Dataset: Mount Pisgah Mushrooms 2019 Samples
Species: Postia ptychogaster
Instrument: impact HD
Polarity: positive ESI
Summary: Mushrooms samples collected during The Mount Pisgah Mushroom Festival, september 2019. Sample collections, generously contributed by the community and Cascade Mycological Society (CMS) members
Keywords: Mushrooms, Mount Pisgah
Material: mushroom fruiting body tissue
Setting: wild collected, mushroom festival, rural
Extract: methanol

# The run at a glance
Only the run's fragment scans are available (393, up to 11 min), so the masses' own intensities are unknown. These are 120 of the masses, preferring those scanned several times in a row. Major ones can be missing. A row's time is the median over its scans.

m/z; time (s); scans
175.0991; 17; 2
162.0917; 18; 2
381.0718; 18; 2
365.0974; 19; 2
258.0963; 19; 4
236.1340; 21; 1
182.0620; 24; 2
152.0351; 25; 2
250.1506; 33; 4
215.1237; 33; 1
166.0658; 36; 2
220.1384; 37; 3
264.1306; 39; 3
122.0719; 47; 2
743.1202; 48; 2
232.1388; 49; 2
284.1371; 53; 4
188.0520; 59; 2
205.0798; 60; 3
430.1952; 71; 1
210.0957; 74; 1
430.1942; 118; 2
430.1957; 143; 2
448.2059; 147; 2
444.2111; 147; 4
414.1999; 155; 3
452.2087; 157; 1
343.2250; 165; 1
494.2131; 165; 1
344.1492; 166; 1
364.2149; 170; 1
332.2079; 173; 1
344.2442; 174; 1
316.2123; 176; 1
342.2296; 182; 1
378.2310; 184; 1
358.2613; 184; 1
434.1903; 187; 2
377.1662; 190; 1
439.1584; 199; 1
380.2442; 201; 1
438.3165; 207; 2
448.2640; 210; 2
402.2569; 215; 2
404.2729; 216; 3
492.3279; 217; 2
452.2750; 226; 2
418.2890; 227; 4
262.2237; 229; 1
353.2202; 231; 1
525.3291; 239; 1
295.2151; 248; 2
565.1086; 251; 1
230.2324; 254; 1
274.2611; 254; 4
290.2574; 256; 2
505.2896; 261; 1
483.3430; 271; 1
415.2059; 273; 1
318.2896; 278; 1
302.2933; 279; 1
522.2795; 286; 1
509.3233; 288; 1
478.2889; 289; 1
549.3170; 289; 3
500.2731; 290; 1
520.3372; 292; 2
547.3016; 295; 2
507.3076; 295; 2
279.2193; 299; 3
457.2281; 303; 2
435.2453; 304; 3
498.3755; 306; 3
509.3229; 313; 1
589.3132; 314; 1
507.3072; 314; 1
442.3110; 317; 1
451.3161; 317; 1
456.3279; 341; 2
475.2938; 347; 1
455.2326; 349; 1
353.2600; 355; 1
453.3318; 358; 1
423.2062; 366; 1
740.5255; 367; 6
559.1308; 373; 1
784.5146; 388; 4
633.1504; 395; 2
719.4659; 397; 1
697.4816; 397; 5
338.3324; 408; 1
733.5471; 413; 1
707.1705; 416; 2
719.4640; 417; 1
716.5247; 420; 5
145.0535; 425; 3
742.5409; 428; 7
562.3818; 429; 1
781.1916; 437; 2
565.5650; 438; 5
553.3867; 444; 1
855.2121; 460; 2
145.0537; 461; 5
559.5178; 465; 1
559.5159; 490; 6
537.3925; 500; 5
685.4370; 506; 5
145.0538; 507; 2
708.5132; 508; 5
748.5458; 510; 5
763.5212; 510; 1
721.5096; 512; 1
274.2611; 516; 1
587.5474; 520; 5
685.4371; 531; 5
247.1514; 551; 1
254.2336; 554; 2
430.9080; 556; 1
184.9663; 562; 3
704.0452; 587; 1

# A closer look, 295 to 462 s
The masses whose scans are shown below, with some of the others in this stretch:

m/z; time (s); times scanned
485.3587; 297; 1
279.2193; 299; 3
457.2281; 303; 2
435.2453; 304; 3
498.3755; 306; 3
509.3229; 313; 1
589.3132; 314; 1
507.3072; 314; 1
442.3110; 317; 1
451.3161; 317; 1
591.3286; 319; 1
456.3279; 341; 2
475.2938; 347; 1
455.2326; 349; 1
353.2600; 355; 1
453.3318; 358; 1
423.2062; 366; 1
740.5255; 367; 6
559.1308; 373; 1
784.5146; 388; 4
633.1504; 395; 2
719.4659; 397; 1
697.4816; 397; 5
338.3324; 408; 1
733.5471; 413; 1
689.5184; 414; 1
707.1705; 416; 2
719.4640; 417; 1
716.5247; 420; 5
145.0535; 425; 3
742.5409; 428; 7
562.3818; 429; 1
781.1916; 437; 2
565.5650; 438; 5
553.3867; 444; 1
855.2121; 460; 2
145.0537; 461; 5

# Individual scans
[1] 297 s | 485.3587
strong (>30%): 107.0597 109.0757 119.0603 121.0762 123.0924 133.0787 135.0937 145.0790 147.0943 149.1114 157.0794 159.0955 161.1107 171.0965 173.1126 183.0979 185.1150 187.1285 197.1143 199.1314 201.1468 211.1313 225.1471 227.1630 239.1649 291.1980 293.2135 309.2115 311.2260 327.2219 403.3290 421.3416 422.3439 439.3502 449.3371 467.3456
Losses from the precursor: H2O to 467.3456, 2 H2O to 449.3371, CH2O2 + H2O to 421.3416. Fragments with one fitting formula: 123.0924 C7H11N2+, 121.0762 C7H9N2+, 119.0603 C7H7N2+, 109.0757 C6H9N2+, 107.0597 C6H7N2+. Formula: undetermined. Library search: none.

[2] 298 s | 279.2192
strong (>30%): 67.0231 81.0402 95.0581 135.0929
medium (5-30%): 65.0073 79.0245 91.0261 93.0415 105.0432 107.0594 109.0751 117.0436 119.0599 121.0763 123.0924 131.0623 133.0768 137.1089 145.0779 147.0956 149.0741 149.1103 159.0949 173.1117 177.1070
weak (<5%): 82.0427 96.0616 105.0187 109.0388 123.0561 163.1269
Fragments with one fitting formula: 123.0924 C7H11N2+, 121.0763 C7H9N2+, 119.0599 C7H7N2+. Formula: undetermined. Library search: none.

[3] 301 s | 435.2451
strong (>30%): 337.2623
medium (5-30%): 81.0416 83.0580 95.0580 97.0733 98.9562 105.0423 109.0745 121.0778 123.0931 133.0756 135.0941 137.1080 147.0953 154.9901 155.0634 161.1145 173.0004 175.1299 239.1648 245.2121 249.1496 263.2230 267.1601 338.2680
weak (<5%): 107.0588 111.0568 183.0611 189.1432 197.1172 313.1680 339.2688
Fragments with one fitting formula: 137.1080 C8H13N2+, 133.0756 C8H9N2+. Formula: undetermined. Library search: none.

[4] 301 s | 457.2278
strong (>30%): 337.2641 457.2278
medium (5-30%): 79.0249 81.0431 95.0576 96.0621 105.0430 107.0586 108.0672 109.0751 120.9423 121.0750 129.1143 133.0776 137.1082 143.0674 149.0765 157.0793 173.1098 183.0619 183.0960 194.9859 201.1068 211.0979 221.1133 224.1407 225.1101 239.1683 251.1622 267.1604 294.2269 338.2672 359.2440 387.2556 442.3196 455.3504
Fragments with one fitting formula: 137.1082 C8H13N2+. Formula: undetermined. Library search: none.

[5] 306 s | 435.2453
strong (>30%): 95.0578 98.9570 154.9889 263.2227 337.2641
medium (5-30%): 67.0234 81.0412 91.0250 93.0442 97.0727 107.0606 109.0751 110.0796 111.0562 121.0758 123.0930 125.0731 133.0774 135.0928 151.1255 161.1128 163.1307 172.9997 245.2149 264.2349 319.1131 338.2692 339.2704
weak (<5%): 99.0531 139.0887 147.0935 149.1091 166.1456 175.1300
Fragments with one fitting formula: 121.0758 C7H9N2+, 107.0606 C6H7N2+, 93.0442 C5H5N2+. Formula: undetermined. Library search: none.

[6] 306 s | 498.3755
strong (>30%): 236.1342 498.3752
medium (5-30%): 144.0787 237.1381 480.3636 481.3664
Losses from the precursor: H2O to 480.3636. Formula: undetermined. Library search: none.

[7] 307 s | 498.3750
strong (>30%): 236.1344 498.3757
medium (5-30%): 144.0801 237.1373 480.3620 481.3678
Losses from the precursor: H2O to 480.3620. Fragments with one fitting formula: 144.0801 C10H10N+. Formula: undetermined. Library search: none.

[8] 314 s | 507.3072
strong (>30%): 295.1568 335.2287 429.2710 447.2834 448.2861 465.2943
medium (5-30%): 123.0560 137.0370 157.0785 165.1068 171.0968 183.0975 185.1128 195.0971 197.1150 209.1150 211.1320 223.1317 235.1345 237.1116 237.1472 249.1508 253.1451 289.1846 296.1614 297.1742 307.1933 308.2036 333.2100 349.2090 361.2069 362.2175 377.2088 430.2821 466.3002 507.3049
Losses from the precursor: C2H2O to 465.2943, C2H4O2 to 447.2834. Formula: undetermined. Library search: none.

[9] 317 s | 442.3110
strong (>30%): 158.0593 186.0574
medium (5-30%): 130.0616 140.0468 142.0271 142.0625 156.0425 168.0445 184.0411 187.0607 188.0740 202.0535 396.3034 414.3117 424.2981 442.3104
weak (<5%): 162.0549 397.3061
Losses from the precursor: H2O to 424.2981, CH2O2 to 396.3034. Ranked ion formulas (unconfirmed): C23H44N3O3S+ 0.16. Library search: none.

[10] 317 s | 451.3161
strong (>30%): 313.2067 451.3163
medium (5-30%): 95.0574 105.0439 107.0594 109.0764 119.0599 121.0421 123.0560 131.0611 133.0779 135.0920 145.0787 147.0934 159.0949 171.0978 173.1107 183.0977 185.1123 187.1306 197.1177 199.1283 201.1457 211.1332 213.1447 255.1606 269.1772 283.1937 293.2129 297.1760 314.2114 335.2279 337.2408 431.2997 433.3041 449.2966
Losses from the precursor: H2O to 433.3041. Fragments with one fitting formula: 135.0920 C8H11N2+, 119.0599 C7H7N2+, 109.0764 C6H9N2+, 105.0439 C6H5N2+. Formula: undetermined. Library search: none.

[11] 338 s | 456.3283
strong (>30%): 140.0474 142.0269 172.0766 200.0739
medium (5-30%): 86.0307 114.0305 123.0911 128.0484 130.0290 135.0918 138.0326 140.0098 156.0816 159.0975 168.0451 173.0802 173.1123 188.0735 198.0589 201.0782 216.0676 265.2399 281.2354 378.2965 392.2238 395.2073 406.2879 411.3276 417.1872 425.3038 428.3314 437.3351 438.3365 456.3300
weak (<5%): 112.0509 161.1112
Losses from the precursor: CO to 428.3314. Fragments with one fitting formula: 156.0816 C11H10N+, 135.0918 C8H11N2+, 123.0911 C7H11N2+. Formula: undetermined. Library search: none.

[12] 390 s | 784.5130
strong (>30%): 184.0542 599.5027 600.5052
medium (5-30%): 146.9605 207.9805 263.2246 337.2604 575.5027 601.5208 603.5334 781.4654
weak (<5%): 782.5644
Likely the lipid PS 34:1 (C40H76NO10P, [M+Na]+). Another ion of the same compound would help confirm this. Confidence 0.87.
Peak assignments: 263.2246 C17H29NO+•; 601.5208 C39H69O4+

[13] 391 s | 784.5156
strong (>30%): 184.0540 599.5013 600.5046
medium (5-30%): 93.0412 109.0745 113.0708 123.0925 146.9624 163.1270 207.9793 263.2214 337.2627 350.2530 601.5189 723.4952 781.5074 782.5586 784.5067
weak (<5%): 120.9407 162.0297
Likely the lipid PS 34:1 (C40H76NO10P, [M+Na]+). Another ion of the same compound would help confirm this. Confidence 0.74.
Peak assignments: 162.0297 C3H10NNaO3P+; 263.2214 C14H31O4+; 350.2530 C17H36NO6+; 723.4952 C39H73NaO8P+ loss of CH3NO2; 784.5067 C40H76NNaO10P+ (precursor)

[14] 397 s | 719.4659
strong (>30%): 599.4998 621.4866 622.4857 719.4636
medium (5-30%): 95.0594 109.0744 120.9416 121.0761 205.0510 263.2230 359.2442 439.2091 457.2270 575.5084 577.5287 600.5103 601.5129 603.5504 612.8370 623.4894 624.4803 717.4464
Best ion formula, uncertain: C39H69NaO8P+. Confidence 0.51.
Peak assignments: 263.2230 C14H31O4+; 599.4998 C37H68NaO4+; 621.4866 C39H66NaO4+ loss of H3PO4; 719.4636 C39H69NaO8P+ (precursor)

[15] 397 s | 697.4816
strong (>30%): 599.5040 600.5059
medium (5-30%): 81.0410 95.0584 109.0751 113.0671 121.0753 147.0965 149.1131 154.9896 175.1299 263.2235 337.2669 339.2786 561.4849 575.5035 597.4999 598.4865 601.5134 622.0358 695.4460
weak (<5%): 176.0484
C39H70O8P+; most likely C39H69O8P as [M+H]+. No structure assigned. Confidence 0.90. Class: Glycerophospholipids.
Peak assignments: 154.9896 C6H4O3P+; 561.4849 C36H65O4+; 575.5035 C37H67O4+; 597.4999 C36H70O4P+ loss of C3O4; 599.5040 C39H67O4+ loss of H3PO4

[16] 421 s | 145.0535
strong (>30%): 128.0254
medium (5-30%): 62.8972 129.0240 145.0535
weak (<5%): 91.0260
Best ion formula, uncertain: C6H10ClN2+. This scan alone may not settle the call. Confidence 0.63.
Peak assignments: 128.0254 C6H7ClN+ loss of NH3; 145.0535 C6H10ClN2+ (precursor)

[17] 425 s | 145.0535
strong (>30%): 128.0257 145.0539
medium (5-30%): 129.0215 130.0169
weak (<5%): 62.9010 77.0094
Best ion formula, uncertain: C6H10ClN2+. This scan alone may not settle the call. Confidence 0.76.
Peak assignments: 128.0257 C6H7ClN+ loss of NH3; 129.0215 C5H6ClN2+ loss of CH4; 145.0539 C6H10ClN2+ (precursor)

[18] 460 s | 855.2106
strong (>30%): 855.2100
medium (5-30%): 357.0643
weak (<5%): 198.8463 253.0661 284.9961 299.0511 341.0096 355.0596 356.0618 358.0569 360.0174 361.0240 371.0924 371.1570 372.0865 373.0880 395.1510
Best ion formula, uncertain: C42H40NaO18+. Confidence 0.64.
Peak assignments: 299.0511 C14H12NaO6+; 357.0643 C9H18NaO13+; 371.0924 C23H15O5+; 855.2100 C42H40NaO18+ (precursor)

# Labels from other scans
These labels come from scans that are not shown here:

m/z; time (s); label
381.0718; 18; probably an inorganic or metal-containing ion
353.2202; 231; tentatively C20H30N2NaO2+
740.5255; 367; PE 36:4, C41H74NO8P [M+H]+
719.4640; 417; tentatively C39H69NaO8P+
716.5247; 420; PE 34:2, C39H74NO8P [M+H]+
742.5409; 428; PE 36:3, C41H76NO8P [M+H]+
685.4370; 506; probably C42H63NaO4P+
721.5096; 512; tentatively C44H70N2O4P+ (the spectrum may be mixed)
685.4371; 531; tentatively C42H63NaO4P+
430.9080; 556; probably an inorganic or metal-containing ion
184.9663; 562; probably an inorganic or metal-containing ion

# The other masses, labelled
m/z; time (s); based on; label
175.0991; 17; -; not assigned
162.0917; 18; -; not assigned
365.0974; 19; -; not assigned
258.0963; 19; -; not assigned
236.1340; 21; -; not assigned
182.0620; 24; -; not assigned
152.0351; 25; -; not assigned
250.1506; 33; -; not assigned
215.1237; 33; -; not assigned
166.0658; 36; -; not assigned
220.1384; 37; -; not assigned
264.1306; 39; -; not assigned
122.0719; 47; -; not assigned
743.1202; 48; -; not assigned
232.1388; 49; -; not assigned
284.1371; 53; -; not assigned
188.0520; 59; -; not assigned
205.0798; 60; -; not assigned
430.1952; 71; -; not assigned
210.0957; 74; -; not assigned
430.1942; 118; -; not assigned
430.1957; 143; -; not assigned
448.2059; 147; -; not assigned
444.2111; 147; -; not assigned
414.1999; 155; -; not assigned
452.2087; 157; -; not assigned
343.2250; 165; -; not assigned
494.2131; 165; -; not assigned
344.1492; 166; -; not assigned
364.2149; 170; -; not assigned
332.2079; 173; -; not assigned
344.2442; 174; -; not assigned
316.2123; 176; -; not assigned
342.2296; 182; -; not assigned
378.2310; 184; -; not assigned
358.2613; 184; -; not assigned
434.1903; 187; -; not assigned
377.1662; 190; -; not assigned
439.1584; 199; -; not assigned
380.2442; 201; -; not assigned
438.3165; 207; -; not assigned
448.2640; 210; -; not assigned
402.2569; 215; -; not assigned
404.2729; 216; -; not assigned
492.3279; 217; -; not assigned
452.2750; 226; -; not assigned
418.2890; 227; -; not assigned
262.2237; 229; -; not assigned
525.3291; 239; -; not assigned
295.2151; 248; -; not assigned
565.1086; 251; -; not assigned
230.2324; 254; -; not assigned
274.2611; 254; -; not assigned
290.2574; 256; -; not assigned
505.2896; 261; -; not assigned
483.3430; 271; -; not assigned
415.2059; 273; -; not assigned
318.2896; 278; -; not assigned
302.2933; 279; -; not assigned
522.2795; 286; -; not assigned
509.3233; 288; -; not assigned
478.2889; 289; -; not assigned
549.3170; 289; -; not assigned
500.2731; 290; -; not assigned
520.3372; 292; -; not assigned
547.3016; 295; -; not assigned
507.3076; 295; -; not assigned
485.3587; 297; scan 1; not assigned
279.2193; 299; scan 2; not assigned
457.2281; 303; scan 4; not assigned
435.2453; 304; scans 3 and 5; not assigned
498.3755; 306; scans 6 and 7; not assigned
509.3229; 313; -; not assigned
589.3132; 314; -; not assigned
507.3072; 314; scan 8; not assigned
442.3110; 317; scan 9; not assigned
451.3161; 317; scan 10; not assigned
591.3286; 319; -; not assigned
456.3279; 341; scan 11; not assigned
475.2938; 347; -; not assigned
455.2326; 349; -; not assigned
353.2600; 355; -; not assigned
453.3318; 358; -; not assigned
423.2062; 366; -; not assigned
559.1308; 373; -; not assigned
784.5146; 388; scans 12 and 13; likely PS 34:1, C40H76NO10P [M+Na]+
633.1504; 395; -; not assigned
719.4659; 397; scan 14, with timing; probably [M+Na]+ of the molecule that gives 697.4816 (C39H69O8P)
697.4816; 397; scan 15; probably C39H69O8P [M+H]+
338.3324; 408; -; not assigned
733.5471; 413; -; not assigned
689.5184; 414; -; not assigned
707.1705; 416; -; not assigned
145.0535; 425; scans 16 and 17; tentatively C6H10ClN2+
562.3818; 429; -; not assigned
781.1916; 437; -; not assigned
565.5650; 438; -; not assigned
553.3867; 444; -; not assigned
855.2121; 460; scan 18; tentatively C42H40NaO18+
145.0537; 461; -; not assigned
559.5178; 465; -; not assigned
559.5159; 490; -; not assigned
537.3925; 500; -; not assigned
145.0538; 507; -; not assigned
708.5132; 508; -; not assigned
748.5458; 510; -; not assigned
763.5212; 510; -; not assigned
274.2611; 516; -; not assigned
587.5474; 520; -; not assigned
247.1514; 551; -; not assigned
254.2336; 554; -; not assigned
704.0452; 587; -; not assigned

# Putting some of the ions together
- At 397 s, 2 masses probably come from one molecule, C39H69O8P: 697.4816 [M+H]+ and 719.4659 [M+Na]+.